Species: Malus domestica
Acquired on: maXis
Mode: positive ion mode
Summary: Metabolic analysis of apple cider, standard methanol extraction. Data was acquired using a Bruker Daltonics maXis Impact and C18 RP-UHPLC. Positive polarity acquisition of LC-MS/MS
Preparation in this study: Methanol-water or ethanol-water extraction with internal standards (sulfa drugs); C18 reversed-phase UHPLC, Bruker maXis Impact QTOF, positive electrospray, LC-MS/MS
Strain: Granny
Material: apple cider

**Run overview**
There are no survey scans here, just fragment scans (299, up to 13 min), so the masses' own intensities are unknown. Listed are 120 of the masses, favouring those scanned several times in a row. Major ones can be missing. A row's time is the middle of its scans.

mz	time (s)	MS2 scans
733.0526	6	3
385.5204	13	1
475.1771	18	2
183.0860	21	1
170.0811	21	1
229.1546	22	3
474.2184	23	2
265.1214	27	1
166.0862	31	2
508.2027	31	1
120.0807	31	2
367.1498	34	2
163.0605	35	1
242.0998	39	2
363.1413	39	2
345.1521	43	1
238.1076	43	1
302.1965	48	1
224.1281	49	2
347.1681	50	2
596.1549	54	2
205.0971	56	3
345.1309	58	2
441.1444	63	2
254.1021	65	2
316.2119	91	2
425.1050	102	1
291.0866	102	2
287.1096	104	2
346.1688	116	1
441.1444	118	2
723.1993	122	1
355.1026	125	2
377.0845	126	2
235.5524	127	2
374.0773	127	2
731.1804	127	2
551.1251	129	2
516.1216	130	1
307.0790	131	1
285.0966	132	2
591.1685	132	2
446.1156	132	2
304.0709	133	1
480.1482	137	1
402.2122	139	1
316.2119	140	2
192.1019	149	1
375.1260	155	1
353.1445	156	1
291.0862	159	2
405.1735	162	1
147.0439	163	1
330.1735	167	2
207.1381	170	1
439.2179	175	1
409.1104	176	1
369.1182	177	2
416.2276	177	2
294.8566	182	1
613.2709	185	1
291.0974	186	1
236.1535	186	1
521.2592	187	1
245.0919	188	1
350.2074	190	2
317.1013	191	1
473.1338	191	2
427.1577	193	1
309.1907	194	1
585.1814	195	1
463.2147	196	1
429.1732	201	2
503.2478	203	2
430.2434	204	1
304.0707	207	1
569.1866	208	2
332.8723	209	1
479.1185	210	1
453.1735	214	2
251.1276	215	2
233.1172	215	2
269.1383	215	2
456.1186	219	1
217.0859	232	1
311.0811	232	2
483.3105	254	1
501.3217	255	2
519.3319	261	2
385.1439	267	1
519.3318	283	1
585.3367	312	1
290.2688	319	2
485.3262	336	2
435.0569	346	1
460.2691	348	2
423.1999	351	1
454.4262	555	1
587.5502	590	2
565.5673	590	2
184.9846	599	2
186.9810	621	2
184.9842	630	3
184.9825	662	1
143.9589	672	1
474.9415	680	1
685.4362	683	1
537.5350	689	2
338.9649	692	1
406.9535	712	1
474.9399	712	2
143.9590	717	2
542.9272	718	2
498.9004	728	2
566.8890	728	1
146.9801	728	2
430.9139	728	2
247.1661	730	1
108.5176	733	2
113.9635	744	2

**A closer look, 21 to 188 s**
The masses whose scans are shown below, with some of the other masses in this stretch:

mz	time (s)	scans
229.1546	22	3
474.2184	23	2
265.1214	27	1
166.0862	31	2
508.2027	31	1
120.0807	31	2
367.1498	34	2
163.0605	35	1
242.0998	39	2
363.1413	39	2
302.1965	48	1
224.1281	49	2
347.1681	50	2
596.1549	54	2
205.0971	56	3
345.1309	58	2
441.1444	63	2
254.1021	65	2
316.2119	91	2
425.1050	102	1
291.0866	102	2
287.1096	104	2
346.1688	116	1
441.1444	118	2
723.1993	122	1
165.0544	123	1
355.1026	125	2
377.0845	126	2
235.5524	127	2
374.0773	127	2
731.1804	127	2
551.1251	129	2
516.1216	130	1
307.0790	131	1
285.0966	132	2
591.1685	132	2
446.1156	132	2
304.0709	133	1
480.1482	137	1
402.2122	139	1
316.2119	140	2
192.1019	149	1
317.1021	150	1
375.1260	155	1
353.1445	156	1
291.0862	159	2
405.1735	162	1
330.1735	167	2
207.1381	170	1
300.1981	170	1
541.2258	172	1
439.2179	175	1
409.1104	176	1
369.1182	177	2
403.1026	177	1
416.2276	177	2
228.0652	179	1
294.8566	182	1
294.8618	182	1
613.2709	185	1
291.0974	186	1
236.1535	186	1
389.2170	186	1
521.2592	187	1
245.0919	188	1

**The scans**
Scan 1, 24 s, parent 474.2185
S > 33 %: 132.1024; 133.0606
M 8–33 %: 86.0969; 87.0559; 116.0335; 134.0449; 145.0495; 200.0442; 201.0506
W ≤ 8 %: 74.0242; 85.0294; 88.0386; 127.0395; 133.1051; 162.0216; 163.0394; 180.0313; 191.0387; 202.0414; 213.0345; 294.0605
Fragments with one fitting formula: 132.1024 C6H14NO2+, 127.0395 C6H7O3+, 116.0335 C4H6NO3+, 88.0386 C3H6NO2+, 87.0559 C3H7N2O+, 86.0969 C5H12N+.

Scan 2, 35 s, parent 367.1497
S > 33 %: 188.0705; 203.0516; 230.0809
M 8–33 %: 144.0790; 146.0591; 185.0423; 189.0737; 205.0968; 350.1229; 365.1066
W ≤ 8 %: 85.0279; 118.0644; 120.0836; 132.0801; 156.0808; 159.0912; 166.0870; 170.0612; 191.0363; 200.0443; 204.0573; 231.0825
C17H23N2O7+; most likely C17H22N2O7 as [M+H]+. No structure assigned. (p = 0.93).
Assigned peaks: 85.0279 = C4H5O2+; 132.0801 = C9H10N+; 146.0591 = C9H8NO+; 156.0808 = C11H10N+; 159.0912 = C10H11N2+; 166.0870 = C9H12NO2+; 188.0705 = C11H10NO2+; 205.0968 = C11H13N2O2+; 230.0809 = C13H12NO3+; 350.1229 = C17H20NO7+ (NH3 lost)
Possible structures for C17H22N2O7 [M+H]+ (probability): Tryptophan 2-C-mannoside, NC(Cc1c(C2OC(CO)C(O)C(O)C2O)[nH]c2ccccc12)C(=O)O, p=29%; 1-beta-D-Glucopyranosyl-L-tryptophan, NC(Cc1cn(C2OC(CO)C(O)C(O)C2O)c2ccccc12)C(=O)O, p=9%; NC(Cc1c[nH]c2ccccc12)C(=O)OC1C(O)OC(CO)C(O)C1O, p=4%; none of these, p=58%

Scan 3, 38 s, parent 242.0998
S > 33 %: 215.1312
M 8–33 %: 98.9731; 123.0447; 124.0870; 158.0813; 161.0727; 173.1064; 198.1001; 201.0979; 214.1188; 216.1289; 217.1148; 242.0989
Composition C9H17NNaO5+; not identified further. This ion alone may not settle the call. Much of the strong signal is not assigned to this ion.

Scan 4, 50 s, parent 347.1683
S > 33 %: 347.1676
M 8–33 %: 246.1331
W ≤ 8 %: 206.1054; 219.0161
Composition C14H28NaO8+; not identified further. This scan alone may not settle the call.

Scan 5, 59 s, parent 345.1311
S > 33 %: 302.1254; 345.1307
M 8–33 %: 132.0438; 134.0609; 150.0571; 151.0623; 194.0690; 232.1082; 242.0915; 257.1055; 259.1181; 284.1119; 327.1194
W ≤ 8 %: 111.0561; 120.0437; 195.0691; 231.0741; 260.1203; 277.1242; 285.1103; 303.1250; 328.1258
Mass differences fit H2O to 327.1194, HNCO to 302.1254, C2H4O2 to 285.1103.

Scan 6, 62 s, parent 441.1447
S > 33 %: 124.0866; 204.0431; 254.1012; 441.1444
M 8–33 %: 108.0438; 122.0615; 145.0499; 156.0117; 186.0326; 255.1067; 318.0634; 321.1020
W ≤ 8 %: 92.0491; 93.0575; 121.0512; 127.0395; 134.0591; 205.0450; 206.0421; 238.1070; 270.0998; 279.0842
[M+H]+ of C18H24N4O7S, probably Cc1cc(C)nc(NS(=O)(=O)c2ccc(NC3OC(CO)C(O)C(O)C3O)cc2)n1. (p = 0.76). Class: Benzene and substituted derivatives.
Assigned peaks: 92.0491 = C6H6N+; 108.0438 = C6H6NO+; 121.0512 = C5H5N4+; 124.0866 = C6H10N3+; 127.0395 = C6H7O3+; 134.0591 = C8H8NO+; 156.0117 = C6H6NO2S+; 186.0326 = C6H8N3O2S+; 204.0431 = C6H10N3O3S+; 238.1070 = C12H16NO4+; 254.1012 = C12H16NO5+; 270.0998 = C9H20NO6S+; 318.0634 = C12H16NO7S+; 321.1020 = C14H17N4O3S+; 441.1444 = C18H25N4O7S+ precursor
Possible structures for C18H24N4O7S [M+H]+ (probability): Cc1cc(C)nc(NS(=O)(=O)c2ccc(NC3OC(CO)C(O)C(O)C3O)cc2)n1, p=76%; none of these, p=24%

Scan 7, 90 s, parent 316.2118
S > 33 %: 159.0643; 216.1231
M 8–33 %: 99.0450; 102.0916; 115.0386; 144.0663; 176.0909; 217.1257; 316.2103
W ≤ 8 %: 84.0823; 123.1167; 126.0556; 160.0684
[M+H]+ of C16H29NO5; best candidate, uncertain: COC(=O)CCC(=O)OCCN1C(C)(C)CC(O)CC1(C)C. (p = 0.65).
Assigned peaks: 102.0916 = C5H12NO+; 115.0386 = C5H7O3+; 123.1167 = C9H15+; 144.0663 = C6H10NO3+; 159.0643 = C7H11O4+; 176.0909 = C7H14NO4+; 216.1231 = C10H18NO4+; 316.2103 = C16H30NO5+ precursor
Possible structures for C16H29NO5 [M+H]+ (probability): COC(=O)CCC(=O)OCCN1C(C)(C)CC(O)CC1(C)C, p=65%; C=C(CC(=O)OC)OOCCN1C(C)(C)CC(O)CC1(C)C, p=6%; COC(=O)CCC(=O)OCCN1C(C)(C)CCC(O)C1(C)C, p=3%; none of these, p=26%

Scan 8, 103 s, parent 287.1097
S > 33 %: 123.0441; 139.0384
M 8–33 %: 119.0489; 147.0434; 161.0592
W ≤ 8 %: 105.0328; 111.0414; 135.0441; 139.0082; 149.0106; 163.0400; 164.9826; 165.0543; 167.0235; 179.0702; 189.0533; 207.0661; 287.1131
Tentative formulas, best first: C11H20NaO7+, score 0.59. Top candidate: [M+Na]+ of C11H20O7. Under C11H20NaO7+: peaks explained: 179.0702 C10H11O3+, 165.0543 C9H9O3+, 161.0592 C10H9O2+, 147.0434 C9H7O2+, 139.0384 C7H7O3+, 135.0441 C8H7O2+, 123.0441 C7H7O2+, 119.0489 C8H7O+.

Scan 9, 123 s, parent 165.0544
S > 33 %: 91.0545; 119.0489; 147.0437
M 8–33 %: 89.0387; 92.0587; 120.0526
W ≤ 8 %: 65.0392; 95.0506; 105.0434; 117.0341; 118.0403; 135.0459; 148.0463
Composition C9H9O3+; not identified further. (p = 1.00). Class: Cinnamic acids and derivatives.
Assigned peaks: 65.0392 = C5H5+; 89.0387 = C7H5+ (C2H4O3 lost); 91.0545 = C7H7+ (C2H2O3 lost); 119.0489 = C8H7O+ (CH2O2 lost); 147.0437 = C9H7O2+ (H2O lost)

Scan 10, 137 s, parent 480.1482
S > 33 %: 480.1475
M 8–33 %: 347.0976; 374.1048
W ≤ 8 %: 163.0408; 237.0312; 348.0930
Likely amygdalin, N#CC(OC1OC(COC2OC(CO)C(O)C(O)C2O)C(O)C(O)C1O)c1ccccc1 or a close isomer (C20H27NO11, [M+Na]+). (p = 0.88). Class: Organooxygen compounds.
Assigned peaks: 347.0976 = C14H19O10+; 348.0930 = C13H18NO10+; 374.1048 = C13H21NNaO10+; 480.1475 = C20H27NNaO11+ precursor
Possible structures for C20H27NO11 [M+Na]+ (probability): amygdalin, N#CC(OC1OC(COC2OC(CO)C(O)C(O)C2O)C(O)C(O)C1O)c1ccccc1, p=13%; none of these, p=87%

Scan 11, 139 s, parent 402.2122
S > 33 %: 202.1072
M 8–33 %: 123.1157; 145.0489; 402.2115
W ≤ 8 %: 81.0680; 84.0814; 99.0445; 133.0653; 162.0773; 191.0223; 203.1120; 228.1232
C19H32NO8+; most likely C19H31NO8 as [M+H]+. No structure assigned. (p = 0.97). Class: Carboxylic acids and derivatives.
Assigned peaks: 84.0814 = C5H10N+; 99.0445 = C5H7O2+; 123.1157 = C9H15+; 133.0653 = C9H9O+; 145.0489 = C6H9O4+; 202.1072 = C9H16NO4+; 228.1232 = C11H18NO4+; 402.2115 = C19H32NO8+ precursor
Possible structures for C19H31NO8 [M+H]+ (probability): CC1(C)CC(OC(=O)CCC(=O)O)CC(C)(C)N1CCOC(=O)CCC(=O)O (in silico), p=22%; none of these, p=78%

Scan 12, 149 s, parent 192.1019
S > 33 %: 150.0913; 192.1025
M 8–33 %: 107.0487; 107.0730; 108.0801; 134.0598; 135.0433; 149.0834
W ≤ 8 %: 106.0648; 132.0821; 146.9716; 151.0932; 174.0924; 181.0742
Composition C11H14NO2+; not identified further. (p = 1.00). Class: Pyridines and derivatives.
Assigned peaks: 106.0648 = C7H8N+ (C4H6O2 lost); 107.0487 = C7H7O+ (C4H7NO lost); 107.0730 = C7H9N+•; 108.0801 = C7H10N+ (C4H4O2 lost); 134.0598 = C8H8NO+ (C3H6O lost); 135.0433 = C8H7O2+ (C3H7N lost); 149.0834 = C9H11NO+•; 150.0913 = C9H12NO+ (C2H2O lost); 192.1025 = C11H14NO2+ precursor

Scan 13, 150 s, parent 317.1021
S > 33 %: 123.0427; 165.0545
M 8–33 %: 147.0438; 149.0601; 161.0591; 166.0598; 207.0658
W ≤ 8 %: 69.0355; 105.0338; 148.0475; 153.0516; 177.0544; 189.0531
C17H17O6+; most likely C17H16O6 as [M+H]+. No structure assigned. (p = 0.86).
Assigned peaks: 105.0338 = C7H5O+; 147.0438 = C9H7O2+; 149.0601 = C9H9O2+; 161.0591 = C10H9O2+; 165.0545 = C9H9O3+; 177.0544 = C10H9O3+; 207.0658 = C11H11O4+

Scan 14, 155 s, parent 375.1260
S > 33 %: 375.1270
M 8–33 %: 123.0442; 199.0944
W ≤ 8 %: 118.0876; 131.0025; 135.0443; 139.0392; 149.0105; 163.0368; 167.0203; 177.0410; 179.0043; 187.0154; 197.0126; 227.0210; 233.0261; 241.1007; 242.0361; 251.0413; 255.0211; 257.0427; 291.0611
C14H24NaO10+; most likely C14H24O10 as [M+Na]+. No structure assigned. This scan alone may not settle the call. (p = 0.87).
Assigned peaks: 123.0442 = C7H7O2+; 135.0443 = C8H7O2+; 139.0392 = C7H7O3+; 163.0368 = C7H8NaO3+; 199.0944 = C8H16NaO4+; 233.0261 = C6H10NaO8+; 375.1270 = C14H24NaO10+ precursor

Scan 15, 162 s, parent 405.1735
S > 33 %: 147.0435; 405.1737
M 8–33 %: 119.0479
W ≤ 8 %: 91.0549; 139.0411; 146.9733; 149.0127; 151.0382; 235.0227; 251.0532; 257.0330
Tentative formulas, best first: C20H26FN4O2S+, score 0.78. Top candidate: [M+H]+ of C20H25FN4O2S. Under C20H26FN4O2S+: fragment formulas: 251.0532 C13H12FO2S+, 235.0227 C12H8FO2S+, 147.0435 C9H7O2+, 139.0411 C5H4FN4+.

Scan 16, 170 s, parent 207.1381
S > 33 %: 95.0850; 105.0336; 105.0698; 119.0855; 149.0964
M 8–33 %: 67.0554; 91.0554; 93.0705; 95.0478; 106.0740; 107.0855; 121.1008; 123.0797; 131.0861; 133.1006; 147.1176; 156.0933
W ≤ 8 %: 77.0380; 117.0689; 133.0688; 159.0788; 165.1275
C13H19O2+; most likely C13H18O2 as [M+H]+. No structure assigned. (p = 0.80).
Assigned peaks: 77.0380 = C6H5+; 93.0705 = C7H9+; 95.0850 = C7H11+; 105.0336 = C7H5O+; 105.0698 = C8H9+; 107.0855 = C8H11+; 117.0689 = C9H9+ (C4H10O2 lost); 119.0855 = C9H11+ (C4H8O2 lost); 121.1008 = C9H13+ (C4H6O2 lost); 123.0797 = C8H11O+ (C5H8O lost); 131.0861 = C10H11+ (C3H8O2 lost); 133.1006 = C10H13+ (C3H6O2 lost); 147.1176 = C11H15+ (C2H4O2 lost); 149.0964 = C10H13O+ (C3H6O lost); 156.0933 = C12H12+•; 165.1275 = C11H17O+ (C2H2O lost)
Possible structures for C13H18O2 [M+H]+ (probability): 4-Oxo-b-ionone, CC(=O)C=CC1=C(C)C(=O)CCC1(C)C, p=6%; 3,5,5-trimethyl-4-[(E)-3-oxobut-1-enyl]cyclohex-3-en-1-one, CC(=O)C=CC1=C(C)CC(=O)CC1(C)C, p=4%; none of these, p=90%

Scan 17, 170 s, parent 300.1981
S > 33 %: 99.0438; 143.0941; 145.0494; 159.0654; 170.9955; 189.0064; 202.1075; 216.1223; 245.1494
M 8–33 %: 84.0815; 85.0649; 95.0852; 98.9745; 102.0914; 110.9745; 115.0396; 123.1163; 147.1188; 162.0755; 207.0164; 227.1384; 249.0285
Fragments with one fitting formula: 123.1163 C9H15+, 102.0914 C5H12NO+, 99.0438 C5H7O2+, 95.0852 C7H11+, 85.0649 C5H9O+.

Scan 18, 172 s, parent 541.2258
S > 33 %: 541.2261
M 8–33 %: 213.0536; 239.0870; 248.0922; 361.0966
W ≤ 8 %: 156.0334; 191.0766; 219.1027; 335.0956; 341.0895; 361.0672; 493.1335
Ion formula probably C24H38NaO12+. This scan alone may not settle the call.

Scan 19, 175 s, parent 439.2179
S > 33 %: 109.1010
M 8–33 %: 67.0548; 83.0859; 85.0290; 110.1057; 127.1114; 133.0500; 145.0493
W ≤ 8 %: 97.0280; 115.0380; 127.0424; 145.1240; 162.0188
C19H35O11+; most likely C19H34O11 as [M+H]+. No structure assigned. (p = 0.73). Class: Fatty Acyls.
Assigned peaks: 67.0548 = C5H7+; 83.0859 = C6H11+; 85.0290 = C4H5O2+; 97.0280 = C5H5O2+; 109.1010 = C8H13+; 115.0380 = C5H7O3+; 127.1114 = C8H15O+; 133.0500 = C5H9O4+; 145.0493 = C6H9O4+

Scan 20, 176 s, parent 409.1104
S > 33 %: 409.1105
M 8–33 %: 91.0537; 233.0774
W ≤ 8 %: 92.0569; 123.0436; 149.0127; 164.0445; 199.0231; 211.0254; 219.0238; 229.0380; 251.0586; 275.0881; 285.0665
Ion formula probably C17H22NaO10+. (p = 0.76).
Assigned peaks: 91.0537 = C7H7+; 123.0436 = C7H7O2+; 199.0231 = C8H7O6+; 233.0774 = C11H14NaO4+; 275.0881 = C13H16NaO5+; 409.1105 = C17H22NaO10+ precursor
Possible structures for C17H22O10 [M+Na]+ (probability): O=C(CCC(O)Cc1cccc(O)c1)OC1OC(C(=O)O)C(O)C(O)C1O, p=18%; none of these, p=82%

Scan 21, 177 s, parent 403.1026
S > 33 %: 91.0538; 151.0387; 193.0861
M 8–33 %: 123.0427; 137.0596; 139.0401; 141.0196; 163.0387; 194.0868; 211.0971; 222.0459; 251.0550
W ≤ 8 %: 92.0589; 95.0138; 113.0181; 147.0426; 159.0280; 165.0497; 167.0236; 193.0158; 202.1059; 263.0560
[M+H]+ of C20H18O9; a weak lead is O=C1COC(Cc2c(O)cc(O)c3c2OC(c2ccc(O)c(O)c2)C(O)C3)=C1O or something close to it. (p = 0.51).
Assigned peaks: 91.0538 = C7H7+; 137.0596 = C8H9O2+; 151.0387 = C8H7O3+; 159.0280 = C6H7O5+; 163.0387 = C9H7O3+; 193.0861 = C11H13O3+; 251.0550 = C12H11O6+; 263.0560 = C13H11O6+
Possible structures for C20H18O9 [M+H]+ (probability): O=C1COC(Cc2c(O)cc(O)c3c2OC(c2ccc(O)c(O)c2)C(O)C3)=C1O, p=43%; O=C1COC(Cc2c(O)cc3c(c2O)CC(O)C(c2ccc(O)c(O)c2)O3)=C1O, p=18%; none of these, p=39%

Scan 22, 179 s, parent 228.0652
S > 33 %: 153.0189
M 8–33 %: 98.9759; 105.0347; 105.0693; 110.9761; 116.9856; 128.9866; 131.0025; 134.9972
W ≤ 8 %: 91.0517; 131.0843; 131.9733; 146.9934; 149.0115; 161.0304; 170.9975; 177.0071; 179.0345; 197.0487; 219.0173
Ion formula probably C13H10NO3+. This ion alone may not settle the call. Much of the strong signal is not assigned to this ion.

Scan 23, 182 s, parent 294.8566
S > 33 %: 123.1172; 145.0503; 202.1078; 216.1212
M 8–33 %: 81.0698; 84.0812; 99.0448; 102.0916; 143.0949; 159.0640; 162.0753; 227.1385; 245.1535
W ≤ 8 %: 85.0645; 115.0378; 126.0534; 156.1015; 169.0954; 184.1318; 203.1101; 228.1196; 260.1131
Fragments with one fitting formula: 84.0812 C5H10N+, 81.0698 C6H9+.

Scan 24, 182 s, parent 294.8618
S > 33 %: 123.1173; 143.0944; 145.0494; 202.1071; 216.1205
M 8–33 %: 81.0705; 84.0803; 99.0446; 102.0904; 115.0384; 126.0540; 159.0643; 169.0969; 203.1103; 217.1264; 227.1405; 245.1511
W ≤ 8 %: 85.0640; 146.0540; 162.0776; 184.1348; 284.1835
Fragments with one fitting formula: 84.0803 C5H10N+, 81.0705 C6H9+.

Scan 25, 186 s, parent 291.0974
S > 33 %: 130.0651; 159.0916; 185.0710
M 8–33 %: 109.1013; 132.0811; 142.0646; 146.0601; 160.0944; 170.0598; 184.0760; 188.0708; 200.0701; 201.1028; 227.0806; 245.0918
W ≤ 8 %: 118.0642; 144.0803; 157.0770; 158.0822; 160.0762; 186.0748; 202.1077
[M+H]+ of C14H14N2O5; best candidate, uncertain: Malonyltryptophan, O=C(O)CC(=O)NC(Cc1c[nH]c2ccccc12)C(=O)O. (p = 0.66). Class: Carboxylic acids and derivatives.
Assigned peaks: 118.0642 = C8H8N+; 130.0651 = C9H8N+; 132.0811 = C9H10N+; 142.0646 = C10H8N+; 144.0803 = C10H10N+; 146.0601 = C9H8NO+; 159.0916 = C10H11N2+; 160.0762 = C10H10NO+; 170.0598 = C11H8NO+; 184.0760 = C12H10NO+; 185.0710 = C11H9N2O+; 188.0708 = C11H10NO2+; 200.0701 = C12H10NO2+ (C2H5NO3 lost); 201.1028 = C12H13N2O+ (C2H2O4 lost); 227.0806 = C13H11N2O2+ (CH2O2 + H2O lost); 245.0918 = C13H13N2O3+ (CH2O2 lost)
Possible structures for C14H14N2O5 [M+H]+ (probability): Malonyltryptophan, O=C(O)CC(=O)NC(Cc1c[nH]c2ccccc12)C(=O)O, p=66%; none of these, p=34%

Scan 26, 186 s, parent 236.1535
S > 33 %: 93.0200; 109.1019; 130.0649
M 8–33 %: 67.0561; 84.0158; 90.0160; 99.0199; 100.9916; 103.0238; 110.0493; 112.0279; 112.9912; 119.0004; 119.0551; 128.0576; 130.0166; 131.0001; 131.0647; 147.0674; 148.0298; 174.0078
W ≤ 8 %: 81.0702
No annotation.

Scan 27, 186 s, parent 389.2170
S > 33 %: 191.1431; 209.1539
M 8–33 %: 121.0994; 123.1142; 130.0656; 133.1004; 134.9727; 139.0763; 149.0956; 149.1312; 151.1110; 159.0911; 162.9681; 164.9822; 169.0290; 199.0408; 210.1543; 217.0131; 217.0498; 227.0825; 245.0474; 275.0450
C19H33O8+; most likely C19H32O8 as [M+H]+. No structure assigned. (p = 0.81).
Assigned peaks: 133.1004 = C10H13+; 149.0956 = C10H13O+; 151.1110 = C10H15O+; 191.1431 = C13H19O+; 209.1539 = C13H21O2+
Possible structures for C19H32O8 [M+H]+ (probability): Icariside B8, CC(=O)CCC1=C(C)C(O)C(OC2OC(CO)C(O)C(O)C2O)CC1(C)C, p=5%; CC(=O)CCC1=C(C)C(OC2OC(CO)C(O)C(O)C2O)C(O)CC1(C)C, p=5%; none of these, p=90%

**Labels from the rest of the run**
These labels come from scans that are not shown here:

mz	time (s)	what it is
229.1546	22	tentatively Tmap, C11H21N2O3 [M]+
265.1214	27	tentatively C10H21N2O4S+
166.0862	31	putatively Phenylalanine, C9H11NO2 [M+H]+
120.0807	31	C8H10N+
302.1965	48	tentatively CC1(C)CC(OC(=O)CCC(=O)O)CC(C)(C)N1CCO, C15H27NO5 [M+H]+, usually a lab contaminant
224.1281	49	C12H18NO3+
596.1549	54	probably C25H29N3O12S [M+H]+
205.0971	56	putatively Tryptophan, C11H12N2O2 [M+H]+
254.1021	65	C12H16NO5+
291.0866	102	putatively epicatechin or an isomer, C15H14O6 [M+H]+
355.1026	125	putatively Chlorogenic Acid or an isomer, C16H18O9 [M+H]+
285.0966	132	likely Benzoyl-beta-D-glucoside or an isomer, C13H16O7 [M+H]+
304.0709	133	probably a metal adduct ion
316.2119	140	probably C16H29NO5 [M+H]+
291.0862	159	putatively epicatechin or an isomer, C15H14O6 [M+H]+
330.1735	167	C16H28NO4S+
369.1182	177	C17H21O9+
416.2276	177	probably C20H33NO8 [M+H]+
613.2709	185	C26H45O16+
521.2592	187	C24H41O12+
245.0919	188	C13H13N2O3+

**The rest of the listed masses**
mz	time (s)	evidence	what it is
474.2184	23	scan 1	unknown
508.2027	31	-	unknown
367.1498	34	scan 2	probably C17H22N2O7 [M+H]+
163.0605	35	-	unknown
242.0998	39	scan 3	probably C9H17NNaO5+ (the spectrum may be mixed)
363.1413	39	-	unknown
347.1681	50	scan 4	probably C14H28NaO8+
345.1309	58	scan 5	unknown
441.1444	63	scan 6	likely Cc1cc(C)nc(NS(=O)(=O)c2ccc(NC3OC(CO)C(O)C(O)C3O)cc2)n1, C18H24N4O7S [M+H]+
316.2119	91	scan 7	tentatively COC(=O)CCC(=O)OCCN1C(C)(C)CC(O)CC1(C)C, C16H29NO5 [M+H]+, usually a lab contaminant
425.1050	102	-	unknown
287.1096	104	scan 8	unknown
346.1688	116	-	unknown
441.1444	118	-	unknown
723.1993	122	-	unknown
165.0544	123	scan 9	C9H9O3+
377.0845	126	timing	probably [M+Na]+ of the molecule that gives 355.1026 (putatively Chlorogenic Acid or an isomer)
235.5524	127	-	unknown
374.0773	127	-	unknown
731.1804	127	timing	probably [2M+Na]+ of the molecule that gives 355.1026 (putatively Chlorogenic Acid or an isomer)
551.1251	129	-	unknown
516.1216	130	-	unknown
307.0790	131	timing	probably [M+Na]+ of the molecule that gives 285.0966 (likely Benzoyl-beta-D-glucoside or an isomer)
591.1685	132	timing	probably [2M+Na]+ of the molecule that gives 285.0966 (likely Benzoyl-beta-D-glucoside or an isomer)
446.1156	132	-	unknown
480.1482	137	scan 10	likely amygdalin or an isomer, C20H27NO11 [M+Na]+
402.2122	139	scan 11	probably C19H31NO8 [M+H]+
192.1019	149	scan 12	C11H14NO2+
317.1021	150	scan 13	probably C17H16O6 [M+H]+
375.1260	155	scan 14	probably C14H24O10 [M+Na]+
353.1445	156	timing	probably [M+H]+ of the molecule that gives 375.1260 (C14H24O10)
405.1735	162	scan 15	unknown
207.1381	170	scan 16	probably C13H18O2 [M+H]+
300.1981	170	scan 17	unknown
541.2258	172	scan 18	tentatively C24H38NaO12+
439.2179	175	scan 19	probably C19H34O11 [M+H]+
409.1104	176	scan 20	tentatively C17H22NaO10+
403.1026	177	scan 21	tentatively O=C1COC(Cc2c(O)cc(O)c3c2OC(c2ccc(O)c(O)c2)C(O)C3)=C1O or an isomer, C20H18O9 [M+H]+
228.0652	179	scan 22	tentatively C13H10NO3+ (the spectrum may be mixed)
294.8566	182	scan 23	unknown
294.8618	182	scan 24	unknown
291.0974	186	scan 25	tentatively Malonyltryptophan, C14H14N2O5 [M+H]+
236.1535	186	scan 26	unknown
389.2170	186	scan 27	probably C19H32O8 [M+H]+

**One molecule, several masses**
- At 125 s, 3 masses probably come from one molecule, putatively Chlorogenic Acid or an isomer (C16H18O9): 355.1026 [M+H]+, 377.0845 [M+Na]+ and 731.1804 [2M+Na]+.
- At 132 s, 3 masses probably come from one molecule, likely Benzoyl-beta-D-glucoside or an isomer (C13H16O7): 285.0966 [M+H]+, 307.0790 [M+Na]+ and 591.1685 [2M+Na]+.
- At 155 s, 2 masses probably come from one molecule, C14H24O10: 375.1260 [M+Na]+ and 353.1445 [M+H]+.